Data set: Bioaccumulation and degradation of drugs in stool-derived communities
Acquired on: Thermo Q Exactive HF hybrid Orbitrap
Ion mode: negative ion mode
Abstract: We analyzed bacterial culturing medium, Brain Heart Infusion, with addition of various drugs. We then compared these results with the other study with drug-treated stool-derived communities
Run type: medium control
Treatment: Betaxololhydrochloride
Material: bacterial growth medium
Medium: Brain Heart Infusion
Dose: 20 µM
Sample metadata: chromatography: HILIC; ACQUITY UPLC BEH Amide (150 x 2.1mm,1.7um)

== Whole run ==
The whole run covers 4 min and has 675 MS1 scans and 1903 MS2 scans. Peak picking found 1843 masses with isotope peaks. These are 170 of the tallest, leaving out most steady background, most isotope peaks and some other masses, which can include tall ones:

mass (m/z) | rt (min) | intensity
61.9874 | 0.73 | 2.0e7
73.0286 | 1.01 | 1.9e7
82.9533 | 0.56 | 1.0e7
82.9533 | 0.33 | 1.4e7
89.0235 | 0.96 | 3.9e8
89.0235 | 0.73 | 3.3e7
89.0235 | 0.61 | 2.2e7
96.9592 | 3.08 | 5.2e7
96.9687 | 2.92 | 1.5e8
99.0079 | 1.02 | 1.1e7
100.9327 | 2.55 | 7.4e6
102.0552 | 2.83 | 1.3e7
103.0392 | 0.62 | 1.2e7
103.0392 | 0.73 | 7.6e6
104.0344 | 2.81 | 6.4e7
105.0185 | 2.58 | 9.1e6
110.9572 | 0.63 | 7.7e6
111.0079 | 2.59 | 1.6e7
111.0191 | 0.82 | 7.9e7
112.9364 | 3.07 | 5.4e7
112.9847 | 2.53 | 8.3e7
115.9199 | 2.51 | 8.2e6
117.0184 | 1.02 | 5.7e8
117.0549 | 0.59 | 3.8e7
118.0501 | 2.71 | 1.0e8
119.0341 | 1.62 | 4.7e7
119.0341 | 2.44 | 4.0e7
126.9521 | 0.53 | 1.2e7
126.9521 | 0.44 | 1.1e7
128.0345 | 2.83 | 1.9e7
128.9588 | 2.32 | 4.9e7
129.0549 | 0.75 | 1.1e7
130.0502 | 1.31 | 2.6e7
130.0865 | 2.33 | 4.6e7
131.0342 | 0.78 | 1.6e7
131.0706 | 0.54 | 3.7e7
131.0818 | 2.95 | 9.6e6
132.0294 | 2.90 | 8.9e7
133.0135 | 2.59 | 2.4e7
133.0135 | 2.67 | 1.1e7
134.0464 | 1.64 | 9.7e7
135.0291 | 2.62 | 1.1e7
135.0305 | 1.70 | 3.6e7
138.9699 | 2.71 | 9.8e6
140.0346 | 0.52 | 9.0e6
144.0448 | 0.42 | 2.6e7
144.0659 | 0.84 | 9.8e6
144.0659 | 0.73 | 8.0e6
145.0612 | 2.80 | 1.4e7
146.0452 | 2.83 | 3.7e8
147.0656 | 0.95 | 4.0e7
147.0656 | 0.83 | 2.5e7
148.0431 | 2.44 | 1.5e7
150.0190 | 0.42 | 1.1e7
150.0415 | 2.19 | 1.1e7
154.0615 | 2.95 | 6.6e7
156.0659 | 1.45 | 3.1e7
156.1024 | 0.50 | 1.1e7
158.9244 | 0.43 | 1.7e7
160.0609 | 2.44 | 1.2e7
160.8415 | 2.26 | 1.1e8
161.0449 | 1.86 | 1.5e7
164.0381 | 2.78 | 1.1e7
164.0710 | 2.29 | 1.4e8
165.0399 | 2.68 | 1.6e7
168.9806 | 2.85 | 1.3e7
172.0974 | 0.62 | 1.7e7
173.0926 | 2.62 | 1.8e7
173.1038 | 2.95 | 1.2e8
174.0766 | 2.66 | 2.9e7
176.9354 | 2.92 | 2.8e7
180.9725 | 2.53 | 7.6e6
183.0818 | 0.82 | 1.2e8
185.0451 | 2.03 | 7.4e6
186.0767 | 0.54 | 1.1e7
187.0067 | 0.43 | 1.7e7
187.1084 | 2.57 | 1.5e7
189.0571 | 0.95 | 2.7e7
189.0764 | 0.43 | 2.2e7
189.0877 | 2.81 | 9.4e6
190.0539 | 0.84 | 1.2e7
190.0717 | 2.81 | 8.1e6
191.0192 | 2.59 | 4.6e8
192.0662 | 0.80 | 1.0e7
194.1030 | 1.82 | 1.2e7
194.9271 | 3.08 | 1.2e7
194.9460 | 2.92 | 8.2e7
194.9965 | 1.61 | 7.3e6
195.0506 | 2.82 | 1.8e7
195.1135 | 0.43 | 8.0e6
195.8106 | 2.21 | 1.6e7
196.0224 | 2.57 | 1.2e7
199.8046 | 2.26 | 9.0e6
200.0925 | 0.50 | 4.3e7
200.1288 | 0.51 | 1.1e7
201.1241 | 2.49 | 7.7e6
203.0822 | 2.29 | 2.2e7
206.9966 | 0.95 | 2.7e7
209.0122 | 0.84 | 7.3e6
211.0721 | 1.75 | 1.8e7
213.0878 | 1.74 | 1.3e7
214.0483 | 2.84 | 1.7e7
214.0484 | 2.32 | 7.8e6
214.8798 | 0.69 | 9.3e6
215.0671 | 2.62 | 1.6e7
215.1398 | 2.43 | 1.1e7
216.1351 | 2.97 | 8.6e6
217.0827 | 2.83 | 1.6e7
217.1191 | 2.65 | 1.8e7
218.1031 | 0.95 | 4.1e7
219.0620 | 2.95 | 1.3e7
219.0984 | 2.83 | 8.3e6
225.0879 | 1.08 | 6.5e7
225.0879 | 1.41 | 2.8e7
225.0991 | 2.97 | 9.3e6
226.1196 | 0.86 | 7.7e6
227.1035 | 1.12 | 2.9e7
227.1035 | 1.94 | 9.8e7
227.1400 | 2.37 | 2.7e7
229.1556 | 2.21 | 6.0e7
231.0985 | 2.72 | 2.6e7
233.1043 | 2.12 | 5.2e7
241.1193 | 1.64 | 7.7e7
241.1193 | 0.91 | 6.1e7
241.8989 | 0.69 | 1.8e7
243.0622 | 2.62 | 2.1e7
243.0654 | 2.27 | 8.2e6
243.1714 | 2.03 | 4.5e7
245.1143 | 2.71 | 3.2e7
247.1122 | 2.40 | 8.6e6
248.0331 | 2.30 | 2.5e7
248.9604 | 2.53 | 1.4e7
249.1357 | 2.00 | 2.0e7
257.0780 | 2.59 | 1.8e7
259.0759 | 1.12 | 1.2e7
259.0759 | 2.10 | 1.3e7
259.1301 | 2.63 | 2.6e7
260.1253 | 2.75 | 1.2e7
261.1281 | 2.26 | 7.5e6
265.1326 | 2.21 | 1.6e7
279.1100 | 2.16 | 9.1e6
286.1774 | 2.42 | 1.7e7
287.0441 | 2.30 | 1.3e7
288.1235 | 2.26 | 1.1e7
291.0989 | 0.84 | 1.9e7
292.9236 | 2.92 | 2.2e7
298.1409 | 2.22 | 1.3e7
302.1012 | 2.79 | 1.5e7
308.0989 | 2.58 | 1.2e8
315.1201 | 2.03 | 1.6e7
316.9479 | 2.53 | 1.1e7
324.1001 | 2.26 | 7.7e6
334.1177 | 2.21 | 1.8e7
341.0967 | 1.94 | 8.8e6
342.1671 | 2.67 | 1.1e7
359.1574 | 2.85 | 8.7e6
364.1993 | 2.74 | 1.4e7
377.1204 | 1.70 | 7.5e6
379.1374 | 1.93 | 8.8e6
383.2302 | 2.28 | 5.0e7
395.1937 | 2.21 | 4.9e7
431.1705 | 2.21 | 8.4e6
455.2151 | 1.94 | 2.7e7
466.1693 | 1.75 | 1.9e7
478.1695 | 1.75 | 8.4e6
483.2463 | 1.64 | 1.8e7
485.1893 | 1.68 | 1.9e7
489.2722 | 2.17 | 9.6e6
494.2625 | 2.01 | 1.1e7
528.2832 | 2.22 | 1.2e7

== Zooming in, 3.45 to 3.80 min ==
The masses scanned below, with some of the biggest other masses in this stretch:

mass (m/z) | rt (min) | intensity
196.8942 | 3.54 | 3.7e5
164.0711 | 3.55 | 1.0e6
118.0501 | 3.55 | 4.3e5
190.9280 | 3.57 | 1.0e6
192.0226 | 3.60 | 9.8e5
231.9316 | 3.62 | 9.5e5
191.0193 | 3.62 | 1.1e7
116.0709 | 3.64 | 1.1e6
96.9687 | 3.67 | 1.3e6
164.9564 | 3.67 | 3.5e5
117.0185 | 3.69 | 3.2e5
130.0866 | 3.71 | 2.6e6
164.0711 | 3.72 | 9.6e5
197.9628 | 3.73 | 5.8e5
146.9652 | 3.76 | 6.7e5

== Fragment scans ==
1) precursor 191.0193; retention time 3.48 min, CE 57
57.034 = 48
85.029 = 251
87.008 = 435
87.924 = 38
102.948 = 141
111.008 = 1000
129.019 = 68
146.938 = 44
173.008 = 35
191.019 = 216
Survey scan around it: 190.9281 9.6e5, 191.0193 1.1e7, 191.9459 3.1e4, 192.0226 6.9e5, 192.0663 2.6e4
[M-H]- of Citric acid (C6H8O7); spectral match. O=C(O)CC(O)(CC(=O)O)C(=O)O

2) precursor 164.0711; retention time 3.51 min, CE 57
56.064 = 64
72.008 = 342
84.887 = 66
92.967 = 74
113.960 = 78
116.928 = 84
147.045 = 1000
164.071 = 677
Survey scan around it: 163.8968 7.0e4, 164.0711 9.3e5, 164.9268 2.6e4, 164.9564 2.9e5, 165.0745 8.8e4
Losses from the precursor: NH3 to 147.045. Assigned ions: 147.045 C9H7O2-, 72.008 C2H2NO2-. Likely Phenylalanine, NC(Cc1ccccc1)C(=O)O (C9H11NO2, [M-H]-). (p = 0.74). Class: Carboxylic acids and derivatives.
Chance of each structure for C9H11NO2 [M-H]-:
  0.74 Phenylalanine, NC(Cc1ccccc1)C(=O)O
  0.26 other

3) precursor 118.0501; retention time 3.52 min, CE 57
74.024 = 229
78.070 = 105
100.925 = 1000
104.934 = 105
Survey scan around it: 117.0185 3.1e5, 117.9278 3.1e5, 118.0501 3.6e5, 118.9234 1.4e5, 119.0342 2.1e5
Ion formula C4H8NO3-; adduct and structure open. A better scan would help confirm this. The spectrum may be mixed.

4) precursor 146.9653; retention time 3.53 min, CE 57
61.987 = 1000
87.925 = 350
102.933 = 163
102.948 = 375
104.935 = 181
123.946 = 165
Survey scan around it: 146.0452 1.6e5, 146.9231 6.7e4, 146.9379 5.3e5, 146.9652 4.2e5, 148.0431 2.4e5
Reads as inorganic or metal-containing ion. A better scan would help confirm this. (p = 0.77) The spectrum may be mixed.

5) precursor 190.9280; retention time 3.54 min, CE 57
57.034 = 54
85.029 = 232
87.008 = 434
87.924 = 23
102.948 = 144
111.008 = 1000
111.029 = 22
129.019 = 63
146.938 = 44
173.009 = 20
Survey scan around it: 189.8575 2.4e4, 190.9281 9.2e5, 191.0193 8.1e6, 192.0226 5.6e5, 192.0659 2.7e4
Reads as inorganic or metal-containing ion. A better scan would help confirm this. (p = 0.78) The spectrum may be mixed.

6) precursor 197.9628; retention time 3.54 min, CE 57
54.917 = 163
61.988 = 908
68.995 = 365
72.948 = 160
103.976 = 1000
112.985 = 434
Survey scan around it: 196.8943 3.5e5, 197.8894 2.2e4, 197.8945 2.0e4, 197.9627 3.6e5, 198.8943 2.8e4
Probably not a sample metabolite as such: salt cluster ion, C2NO5F3Na-. (p = 0.97)

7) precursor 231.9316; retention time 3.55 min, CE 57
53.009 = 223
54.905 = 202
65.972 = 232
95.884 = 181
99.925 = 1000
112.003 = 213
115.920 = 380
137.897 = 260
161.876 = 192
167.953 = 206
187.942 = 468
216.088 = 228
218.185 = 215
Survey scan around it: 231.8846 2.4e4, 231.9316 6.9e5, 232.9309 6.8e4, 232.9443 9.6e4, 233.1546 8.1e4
Reads as inorganic or metal-containing ion. (p = 0.65)

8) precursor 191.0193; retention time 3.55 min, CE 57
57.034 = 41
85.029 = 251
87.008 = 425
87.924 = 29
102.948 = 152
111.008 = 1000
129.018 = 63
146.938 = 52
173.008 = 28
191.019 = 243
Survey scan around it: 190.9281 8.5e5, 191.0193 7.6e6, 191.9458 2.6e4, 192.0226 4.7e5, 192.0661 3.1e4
Assigned ions: 111.008 C5H3O3-, 87.008 C3H3O3-. C6H8O7, seen as [M-H]-. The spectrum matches Citric acid, O=C(O)CC(O)(CC(=O)O)C(=O)O (MSI level 2).

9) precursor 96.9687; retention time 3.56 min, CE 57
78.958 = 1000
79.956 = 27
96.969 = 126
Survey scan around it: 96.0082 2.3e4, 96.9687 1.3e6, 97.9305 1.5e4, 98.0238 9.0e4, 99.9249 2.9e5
Reads as inorganic or metal-containing ion. (p = 0.65)

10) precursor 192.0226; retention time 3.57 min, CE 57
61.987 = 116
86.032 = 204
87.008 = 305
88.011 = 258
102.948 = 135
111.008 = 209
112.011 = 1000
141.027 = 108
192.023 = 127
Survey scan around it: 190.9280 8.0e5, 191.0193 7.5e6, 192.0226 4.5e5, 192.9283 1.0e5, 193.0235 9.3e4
Ion formula C6H7O7-; adduct and structure open. The selected precursor is its M+1 isotope peak.

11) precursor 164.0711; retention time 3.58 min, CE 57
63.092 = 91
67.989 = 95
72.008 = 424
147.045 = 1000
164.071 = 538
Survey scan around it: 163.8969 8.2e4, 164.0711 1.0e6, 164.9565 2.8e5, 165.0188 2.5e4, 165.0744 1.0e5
Losses from the precursor: NH3 to 147.045. Tentatively Phenylalanine, NC(Cc1ccccc1)C(=O)O or a related isomer (C9H11NO2, [M-H]-). (p = 0.52).
Chance of each structure for C9H11NO2 [M-H]-:
  0.41 Phenylalanine, NC(Cc1ccccc1)C(=O)O
  0.59 other

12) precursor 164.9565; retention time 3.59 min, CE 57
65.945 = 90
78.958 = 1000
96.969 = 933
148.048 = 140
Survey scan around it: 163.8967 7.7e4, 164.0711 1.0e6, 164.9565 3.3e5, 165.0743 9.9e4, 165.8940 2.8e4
Ion formula probably C2H3ClNaO5-. Another ion of the same compound would help confirm this. (p = 0.60)

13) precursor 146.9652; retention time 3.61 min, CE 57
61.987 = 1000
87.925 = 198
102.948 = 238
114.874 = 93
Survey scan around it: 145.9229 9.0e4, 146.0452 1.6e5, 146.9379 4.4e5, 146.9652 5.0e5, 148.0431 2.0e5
Reads as inorganic or metal-containing ion. A better scan would help confirm this. (p = 0.78) The spectrum may be mixed.

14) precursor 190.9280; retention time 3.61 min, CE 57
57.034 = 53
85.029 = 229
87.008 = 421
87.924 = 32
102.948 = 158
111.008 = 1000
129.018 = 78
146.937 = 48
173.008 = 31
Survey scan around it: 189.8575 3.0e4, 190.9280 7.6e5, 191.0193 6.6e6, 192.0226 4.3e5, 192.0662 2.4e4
Reads as inorganic or metal-containing ion. A better scan would help confirm this. (p = 0.78) The spectrum may be mixed.

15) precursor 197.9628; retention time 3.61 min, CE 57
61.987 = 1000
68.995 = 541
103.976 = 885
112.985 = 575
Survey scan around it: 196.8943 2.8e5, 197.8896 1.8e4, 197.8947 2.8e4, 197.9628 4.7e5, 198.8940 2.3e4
Probably not a sample metabolite as such: salt cluster ion, C2NO5F3Na-. (p = 0.97)

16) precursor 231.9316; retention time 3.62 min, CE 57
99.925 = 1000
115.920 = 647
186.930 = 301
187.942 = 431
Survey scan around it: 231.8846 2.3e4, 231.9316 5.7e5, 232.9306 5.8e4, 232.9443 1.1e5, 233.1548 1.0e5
Reads as inorganic or metal-containing ion. (p = 0.65)

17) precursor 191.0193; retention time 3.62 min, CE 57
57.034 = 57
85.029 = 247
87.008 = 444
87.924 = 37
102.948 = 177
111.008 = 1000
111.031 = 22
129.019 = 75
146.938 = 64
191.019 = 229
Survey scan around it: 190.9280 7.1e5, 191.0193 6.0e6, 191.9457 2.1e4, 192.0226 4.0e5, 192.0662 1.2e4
Level 2: Citric acid | C6H8O7 | [M-H]- | O=C(O)CC(O)(CC(=O)O)C(=O)O

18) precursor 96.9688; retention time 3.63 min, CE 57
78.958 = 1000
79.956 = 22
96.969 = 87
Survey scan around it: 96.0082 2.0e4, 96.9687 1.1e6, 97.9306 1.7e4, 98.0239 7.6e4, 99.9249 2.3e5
Losses from the precursor: H2O to 78.958. Ion formula probably CH2ClO3-. A better scan would help confirm this. (p = 0.79)

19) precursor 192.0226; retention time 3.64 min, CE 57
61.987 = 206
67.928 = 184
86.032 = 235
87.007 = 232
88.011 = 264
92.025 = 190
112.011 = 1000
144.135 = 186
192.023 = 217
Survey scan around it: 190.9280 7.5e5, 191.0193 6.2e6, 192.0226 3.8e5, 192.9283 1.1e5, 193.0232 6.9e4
Ion formula probably C6H7O7-. The selected precursor is its M+1 isotope peak.

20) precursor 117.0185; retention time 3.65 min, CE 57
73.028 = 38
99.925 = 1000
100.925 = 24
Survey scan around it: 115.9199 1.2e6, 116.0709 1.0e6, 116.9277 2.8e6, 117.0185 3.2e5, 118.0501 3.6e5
Ion formula C4H5O4-; adduct and structure open. The spectrum may be mixed.

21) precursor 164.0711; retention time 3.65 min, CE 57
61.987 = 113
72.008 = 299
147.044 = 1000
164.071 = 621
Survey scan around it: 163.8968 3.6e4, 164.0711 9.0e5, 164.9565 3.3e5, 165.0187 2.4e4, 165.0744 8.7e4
Fragment formulas: 147.044 C9H7O2-, 72.008 C2H2NO2-. Ion formula C9H10NO2-; adduct and structure open. (p = 0.98)

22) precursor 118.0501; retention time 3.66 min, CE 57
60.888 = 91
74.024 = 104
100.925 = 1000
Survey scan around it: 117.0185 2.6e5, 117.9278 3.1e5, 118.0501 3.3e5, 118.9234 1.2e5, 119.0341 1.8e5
Ion formula probably C4H8NO3-. The spectrum may be mixed.

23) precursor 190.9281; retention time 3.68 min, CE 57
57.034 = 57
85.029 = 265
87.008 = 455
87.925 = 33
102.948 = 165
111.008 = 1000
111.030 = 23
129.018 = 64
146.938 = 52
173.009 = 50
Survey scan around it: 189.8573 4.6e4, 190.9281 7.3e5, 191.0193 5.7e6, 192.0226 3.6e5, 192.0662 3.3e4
Reads as inorganic or metal-containing ion. A better scan would help confirm this. (p = 0.78) The spectrum may be mixed.

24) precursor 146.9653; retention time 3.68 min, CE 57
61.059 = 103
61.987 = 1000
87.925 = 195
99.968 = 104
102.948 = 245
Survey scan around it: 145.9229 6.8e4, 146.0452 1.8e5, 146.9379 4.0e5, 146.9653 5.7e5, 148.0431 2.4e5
Reads as inorganic or metal-containing ion. A better scan would help confirm this. (p = 0.78) The spectrum may be mixed.

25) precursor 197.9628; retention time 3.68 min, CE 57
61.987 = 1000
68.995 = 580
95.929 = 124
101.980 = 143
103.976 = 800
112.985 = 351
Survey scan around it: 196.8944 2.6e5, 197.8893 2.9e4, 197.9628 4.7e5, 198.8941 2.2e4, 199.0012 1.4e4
Probably not a sample metabolite as such: salt cluster ion, C2NO5F3Na-. (p = 0.97)

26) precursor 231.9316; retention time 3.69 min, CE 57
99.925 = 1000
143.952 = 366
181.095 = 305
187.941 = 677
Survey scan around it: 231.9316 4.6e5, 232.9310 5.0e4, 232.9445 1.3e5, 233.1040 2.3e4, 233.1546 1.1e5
Reads as inorganic or metal-containing ion. (p = 0.65)

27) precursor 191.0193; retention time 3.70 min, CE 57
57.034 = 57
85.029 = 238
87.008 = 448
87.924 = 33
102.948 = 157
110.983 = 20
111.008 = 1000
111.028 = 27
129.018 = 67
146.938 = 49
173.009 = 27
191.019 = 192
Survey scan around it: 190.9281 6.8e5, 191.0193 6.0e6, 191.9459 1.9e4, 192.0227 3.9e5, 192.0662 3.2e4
Citric acid, C6H8O7, [M-H]-, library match (level 2). SMILES O=C(O)CC(O)(CC(=O)O)C(=O)O

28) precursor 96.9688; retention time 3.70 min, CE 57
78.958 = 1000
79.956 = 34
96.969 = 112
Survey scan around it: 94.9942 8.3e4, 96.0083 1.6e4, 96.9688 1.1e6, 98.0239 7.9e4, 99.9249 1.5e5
Losses from the precursor: H2O to 78.958. Ion formula probably CH2ClO3-. A better scan would help confirm this. (p = 0.79)

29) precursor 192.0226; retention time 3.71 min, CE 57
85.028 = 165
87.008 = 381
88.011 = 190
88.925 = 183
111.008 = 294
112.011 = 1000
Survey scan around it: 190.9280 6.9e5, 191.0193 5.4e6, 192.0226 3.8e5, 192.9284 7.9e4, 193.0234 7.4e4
Ion formula probably C6H7O7-. The selected precursor is its M+1 isotope peak.

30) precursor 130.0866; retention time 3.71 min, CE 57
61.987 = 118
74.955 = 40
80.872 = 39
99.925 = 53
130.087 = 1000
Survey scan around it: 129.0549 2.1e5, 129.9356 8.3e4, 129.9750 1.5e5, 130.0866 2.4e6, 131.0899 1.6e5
Ion formula probably C6H12NO2-.

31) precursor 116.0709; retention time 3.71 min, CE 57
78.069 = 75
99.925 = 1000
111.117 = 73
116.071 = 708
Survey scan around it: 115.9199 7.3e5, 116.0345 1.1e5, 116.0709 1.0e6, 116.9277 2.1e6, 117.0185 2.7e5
Ion formula probably C5H10NO2-.

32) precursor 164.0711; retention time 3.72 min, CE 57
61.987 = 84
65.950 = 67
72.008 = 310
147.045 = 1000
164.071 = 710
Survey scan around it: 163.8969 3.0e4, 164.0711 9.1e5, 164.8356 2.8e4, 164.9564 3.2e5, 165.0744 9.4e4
Phenylalanine, NC(Cc1ccccc1)C(=O)O; C9H11NO2, [M-H]-. No standard was run. (p = 0.97).
Chance of each structure for C9H11NO2 [M-H]-:
  0.97 Phenylalanine, NC(Cc1ccccc1)C(=O)O
  0.03 other

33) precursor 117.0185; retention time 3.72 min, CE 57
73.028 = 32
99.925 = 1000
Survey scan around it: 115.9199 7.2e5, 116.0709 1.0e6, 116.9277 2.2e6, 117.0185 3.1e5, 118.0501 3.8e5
Ion formula C4H5O4-; adduct and structure open. The spectrum may be mixed.

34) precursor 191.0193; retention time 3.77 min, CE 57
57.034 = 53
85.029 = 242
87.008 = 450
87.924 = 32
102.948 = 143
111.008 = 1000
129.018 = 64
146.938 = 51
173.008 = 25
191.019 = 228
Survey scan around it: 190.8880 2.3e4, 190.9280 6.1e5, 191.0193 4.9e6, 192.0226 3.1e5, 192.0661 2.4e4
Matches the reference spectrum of Citric acid. Formula C6H8O7, ion [M-H]-, structure O=C(O)CC(O)(CC(=O)O)C(=O)O.

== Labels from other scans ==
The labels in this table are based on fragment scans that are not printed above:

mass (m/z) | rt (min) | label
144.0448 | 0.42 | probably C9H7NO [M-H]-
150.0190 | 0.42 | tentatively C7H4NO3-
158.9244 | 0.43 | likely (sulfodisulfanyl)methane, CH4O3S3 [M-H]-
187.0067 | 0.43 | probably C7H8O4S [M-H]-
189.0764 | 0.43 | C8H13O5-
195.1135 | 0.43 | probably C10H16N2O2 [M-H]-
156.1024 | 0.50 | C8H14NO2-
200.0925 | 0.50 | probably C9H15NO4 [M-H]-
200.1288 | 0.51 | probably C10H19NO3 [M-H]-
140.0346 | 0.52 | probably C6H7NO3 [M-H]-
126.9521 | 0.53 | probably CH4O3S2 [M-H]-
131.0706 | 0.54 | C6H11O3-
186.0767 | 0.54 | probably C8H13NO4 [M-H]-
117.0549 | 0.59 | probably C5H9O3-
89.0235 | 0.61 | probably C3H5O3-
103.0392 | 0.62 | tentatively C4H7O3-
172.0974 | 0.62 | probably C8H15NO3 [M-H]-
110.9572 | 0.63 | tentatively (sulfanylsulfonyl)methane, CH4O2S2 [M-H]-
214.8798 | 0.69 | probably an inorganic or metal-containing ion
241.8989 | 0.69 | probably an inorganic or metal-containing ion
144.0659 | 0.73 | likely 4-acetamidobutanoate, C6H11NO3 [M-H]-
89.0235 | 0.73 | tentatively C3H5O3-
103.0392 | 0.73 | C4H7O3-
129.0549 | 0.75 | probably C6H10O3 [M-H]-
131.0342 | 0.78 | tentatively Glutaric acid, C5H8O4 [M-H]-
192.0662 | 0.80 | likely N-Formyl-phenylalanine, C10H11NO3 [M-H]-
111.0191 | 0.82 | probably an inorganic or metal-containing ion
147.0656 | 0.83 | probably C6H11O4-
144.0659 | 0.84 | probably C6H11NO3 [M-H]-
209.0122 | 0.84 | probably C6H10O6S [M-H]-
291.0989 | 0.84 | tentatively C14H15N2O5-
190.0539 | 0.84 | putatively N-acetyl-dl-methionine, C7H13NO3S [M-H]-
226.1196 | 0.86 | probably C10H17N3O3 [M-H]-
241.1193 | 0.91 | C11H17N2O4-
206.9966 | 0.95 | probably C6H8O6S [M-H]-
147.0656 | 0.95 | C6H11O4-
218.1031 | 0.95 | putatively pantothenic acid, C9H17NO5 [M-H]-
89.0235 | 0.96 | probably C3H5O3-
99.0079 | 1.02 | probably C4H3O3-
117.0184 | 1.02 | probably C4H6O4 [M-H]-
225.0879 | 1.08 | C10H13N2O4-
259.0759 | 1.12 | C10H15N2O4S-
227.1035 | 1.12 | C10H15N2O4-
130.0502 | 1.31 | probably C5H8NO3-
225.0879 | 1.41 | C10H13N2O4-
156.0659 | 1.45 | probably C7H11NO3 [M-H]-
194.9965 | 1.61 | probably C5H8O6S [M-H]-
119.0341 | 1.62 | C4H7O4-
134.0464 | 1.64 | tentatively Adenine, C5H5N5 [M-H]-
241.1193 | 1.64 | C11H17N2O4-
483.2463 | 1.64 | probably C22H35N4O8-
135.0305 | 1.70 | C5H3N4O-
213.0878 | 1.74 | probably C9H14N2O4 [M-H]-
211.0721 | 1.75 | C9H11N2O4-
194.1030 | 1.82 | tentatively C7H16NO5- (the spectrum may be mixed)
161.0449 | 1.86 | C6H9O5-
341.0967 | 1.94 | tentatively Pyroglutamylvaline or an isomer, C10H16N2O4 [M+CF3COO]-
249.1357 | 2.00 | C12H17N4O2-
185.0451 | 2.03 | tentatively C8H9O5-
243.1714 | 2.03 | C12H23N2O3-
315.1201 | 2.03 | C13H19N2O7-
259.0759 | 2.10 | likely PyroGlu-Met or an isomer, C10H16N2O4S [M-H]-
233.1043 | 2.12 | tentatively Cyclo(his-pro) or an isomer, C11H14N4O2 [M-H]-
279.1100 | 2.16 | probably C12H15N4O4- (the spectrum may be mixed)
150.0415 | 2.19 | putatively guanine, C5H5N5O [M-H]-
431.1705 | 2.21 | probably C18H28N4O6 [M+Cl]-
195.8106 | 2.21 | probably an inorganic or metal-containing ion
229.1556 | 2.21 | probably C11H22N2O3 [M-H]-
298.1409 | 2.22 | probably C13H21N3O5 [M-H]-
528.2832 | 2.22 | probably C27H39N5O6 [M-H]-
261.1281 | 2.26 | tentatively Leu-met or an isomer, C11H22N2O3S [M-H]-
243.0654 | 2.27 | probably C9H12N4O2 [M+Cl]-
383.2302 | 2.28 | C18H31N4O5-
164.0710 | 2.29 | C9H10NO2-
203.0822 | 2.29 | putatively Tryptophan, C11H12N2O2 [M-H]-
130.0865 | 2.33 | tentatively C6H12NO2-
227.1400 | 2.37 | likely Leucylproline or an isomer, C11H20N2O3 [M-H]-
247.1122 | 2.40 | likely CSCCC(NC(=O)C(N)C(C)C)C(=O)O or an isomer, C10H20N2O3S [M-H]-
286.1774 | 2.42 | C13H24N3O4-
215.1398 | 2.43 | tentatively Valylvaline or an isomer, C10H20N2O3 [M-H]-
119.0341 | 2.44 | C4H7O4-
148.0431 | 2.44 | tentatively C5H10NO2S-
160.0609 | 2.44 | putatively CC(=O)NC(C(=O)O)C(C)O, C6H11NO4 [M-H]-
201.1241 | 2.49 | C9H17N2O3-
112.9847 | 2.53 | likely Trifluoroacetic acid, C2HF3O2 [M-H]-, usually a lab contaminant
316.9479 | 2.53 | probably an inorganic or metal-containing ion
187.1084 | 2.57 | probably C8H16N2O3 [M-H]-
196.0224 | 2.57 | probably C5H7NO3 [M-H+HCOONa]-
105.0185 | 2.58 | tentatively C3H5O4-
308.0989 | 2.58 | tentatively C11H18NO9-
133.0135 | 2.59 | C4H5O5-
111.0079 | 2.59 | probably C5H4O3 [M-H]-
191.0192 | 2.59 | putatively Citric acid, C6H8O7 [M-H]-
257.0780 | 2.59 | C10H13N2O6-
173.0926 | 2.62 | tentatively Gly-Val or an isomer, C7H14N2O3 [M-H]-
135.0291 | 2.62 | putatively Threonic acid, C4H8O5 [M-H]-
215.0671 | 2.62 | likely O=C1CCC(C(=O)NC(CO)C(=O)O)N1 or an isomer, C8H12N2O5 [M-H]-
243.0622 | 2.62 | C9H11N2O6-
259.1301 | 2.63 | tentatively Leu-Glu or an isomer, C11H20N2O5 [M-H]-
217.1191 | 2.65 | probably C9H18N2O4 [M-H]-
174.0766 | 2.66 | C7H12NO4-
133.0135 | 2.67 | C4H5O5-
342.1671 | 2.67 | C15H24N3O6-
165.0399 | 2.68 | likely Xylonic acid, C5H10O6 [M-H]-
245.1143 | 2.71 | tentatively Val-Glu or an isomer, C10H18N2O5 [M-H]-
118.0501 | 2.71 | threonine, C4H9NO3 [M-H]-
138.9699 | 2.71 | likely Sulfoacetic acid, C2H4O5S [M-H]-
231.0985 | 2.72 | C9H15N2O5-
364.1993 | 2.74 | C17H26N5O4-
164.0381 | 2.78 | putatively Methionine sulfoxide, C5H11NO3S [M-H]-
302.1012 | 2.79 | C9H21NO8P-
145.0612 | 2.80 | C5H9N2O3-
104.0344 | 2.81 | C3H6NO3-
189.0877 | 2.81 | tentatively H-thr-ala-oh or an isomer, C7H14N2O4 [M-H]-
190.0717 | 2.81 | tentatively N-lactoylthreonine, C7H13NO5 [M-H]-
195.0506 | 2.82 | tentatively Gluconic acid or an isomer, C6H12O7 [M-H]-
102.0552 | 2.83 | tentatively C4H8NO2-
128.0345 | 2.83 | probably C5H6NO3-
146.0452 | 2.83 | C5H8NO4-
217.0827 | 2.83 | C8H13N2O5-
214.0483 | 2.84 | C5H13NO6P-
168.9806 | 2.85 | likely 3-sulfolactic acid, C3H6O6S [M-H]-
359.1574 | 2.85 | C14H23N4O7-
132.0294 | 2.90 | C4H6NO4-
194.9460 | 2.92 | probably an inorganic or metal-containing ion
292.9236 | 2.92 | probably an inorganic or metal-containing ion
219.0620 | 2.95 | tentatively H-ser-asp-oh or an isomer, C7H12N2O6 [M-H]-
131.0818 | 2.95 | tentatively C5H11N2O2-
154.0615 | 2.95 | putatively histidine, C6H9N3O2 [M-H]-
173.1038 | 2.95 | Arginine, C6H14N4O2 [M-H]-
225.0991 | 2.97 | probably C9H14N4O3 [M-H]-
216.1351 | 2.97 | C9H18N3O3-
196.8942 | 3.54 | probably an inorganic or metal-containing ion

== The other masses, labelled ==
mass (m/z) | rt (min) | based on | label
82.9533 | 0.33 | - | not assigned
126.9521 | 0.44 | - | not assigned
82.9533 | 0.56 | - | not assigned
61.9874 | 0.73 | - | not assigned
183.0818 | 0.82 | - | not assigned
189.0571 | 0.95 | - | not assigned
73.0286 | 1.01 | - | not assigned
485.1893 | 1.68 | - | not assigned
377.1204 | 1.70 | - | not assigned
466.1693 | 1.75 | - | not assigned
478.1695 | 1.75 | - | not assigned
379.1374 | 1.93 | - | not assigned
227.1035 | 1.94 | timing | probably [M-H]- of the molecule that gives 341.0967 (tentatively Pyroglutamylvaline or an isomer)
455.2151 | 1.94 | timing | probably [2M-H]- of the molecule that gives 341.0967 (tentatively Pyroglutamylvaline or an isomer)
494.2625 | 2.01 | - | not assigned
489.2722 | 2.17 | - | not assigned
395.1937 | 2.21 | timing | probably [M-H]- of the molecule that gives 431.1705 (C18H28N4O6)
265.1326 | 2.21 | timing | probably [M+Cl]- of the molecule that gives 229.1556 (C11H22N2O3)
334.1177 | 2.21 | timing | probably [M+Cl]- of the molecule that gives 298.1409 (C13H21N3O5)
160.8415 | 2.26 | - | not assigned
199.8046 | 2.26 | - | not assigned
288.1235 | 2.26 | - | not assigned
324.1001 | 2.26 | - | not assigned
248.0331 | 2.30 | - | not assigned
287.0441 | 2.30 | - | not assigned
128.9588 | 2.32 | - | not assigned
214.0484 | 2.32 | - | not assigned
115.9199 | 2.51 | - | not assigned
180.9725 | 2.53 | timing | probably [M-H+HCOONa]- of the molecule that gives 112.9847 (likely Trifluoroacetic acid), usually a lab contaminant
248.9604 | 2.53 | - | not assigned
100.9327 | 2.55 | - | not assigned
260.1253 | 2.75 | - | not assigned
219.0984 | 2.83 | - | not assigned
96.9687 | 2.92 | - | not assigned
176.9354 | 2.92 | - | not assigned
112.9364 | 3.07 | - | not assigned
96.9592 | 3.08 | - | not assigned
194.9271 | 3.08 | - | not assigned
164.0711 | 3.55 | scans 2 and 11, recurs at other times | likely Phenylalanine, C9H11NO2 [M-H]- (perhaps background, or a peak's tail)
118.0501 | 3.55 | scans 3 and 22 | probably C4H8NO3- (the spectrum may be mixed)
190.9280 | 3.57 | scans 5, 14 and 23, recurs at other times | probably an inorganic or metal-containing ion (perhaps background, or a peak's tail)
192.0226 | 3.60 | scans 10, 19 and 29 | perhaps an isotope peak of C6H7O7-
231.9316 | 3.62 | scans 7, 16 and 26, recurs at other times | probably an inorganic or metal-containing ion (perhaps background, or a peak's tail)
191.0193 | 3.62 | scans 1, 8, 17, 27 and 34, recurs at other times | putatively Citric acid, C6H8O7 [M-H]- (perhaps background, or a peak's tail)
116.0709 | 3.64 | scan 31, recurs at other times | tentatively C5H10NO2- (perhaps background, or a peak's tail)
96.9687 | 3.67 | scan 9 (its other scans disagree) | probably an inorganic or metal-containing ion
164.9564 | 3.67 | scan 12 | tentatively C2H3ClNaO5-
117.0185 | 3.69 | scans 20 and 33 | probably C4H5O4- (the spectrum may be mixed)
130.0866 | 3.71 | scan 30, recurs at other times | tentatively C6H12NO2- (perhaps background, or a peak's tail)
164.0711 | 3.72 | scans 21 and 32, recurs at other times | Phenylalanine, C9H11NO2 [M-H]- (perhaps background, or a peak's tail)
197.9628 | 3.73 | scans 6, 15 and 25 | probably a salt cluster ion
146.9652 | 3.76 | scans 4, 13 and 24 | probably an inorganic or metal-containing ion

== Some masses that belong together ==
- At 1.94 min, 3 masses probably come from one molecule, tentatively Pyroglutamylvaline or an isomer (C10H16N2O4): 341.0967 [M+CF3COO]-, 227.1035 [M-H]- and 455.2151 [2M-H]-.
- At 2.21 min, 2 masses probably come from one molecule, C18H28N4O6: 431.1705 [M+Cl]- and 395.1937 [M-H]-.
- At 2.21 min, 2 masses probably come from one molecule, C11H22N2O3: 229.1556 [M-H]- and 265.1326 [M+Cl]-.
- At 2.22 min, 2 masses probably come from one molecule, C13H21N3O5: 298.1409 [M-H]- and 334.1177 [M+Cl]-.
- At 2.53 min, 2 masses probably come from one molecule, likely Trifluoroacetic acid (C2HF3O2), usually a lab contaminant: 112.9847 [M-H]- and 180.9725 [M-H+HCOONa]-.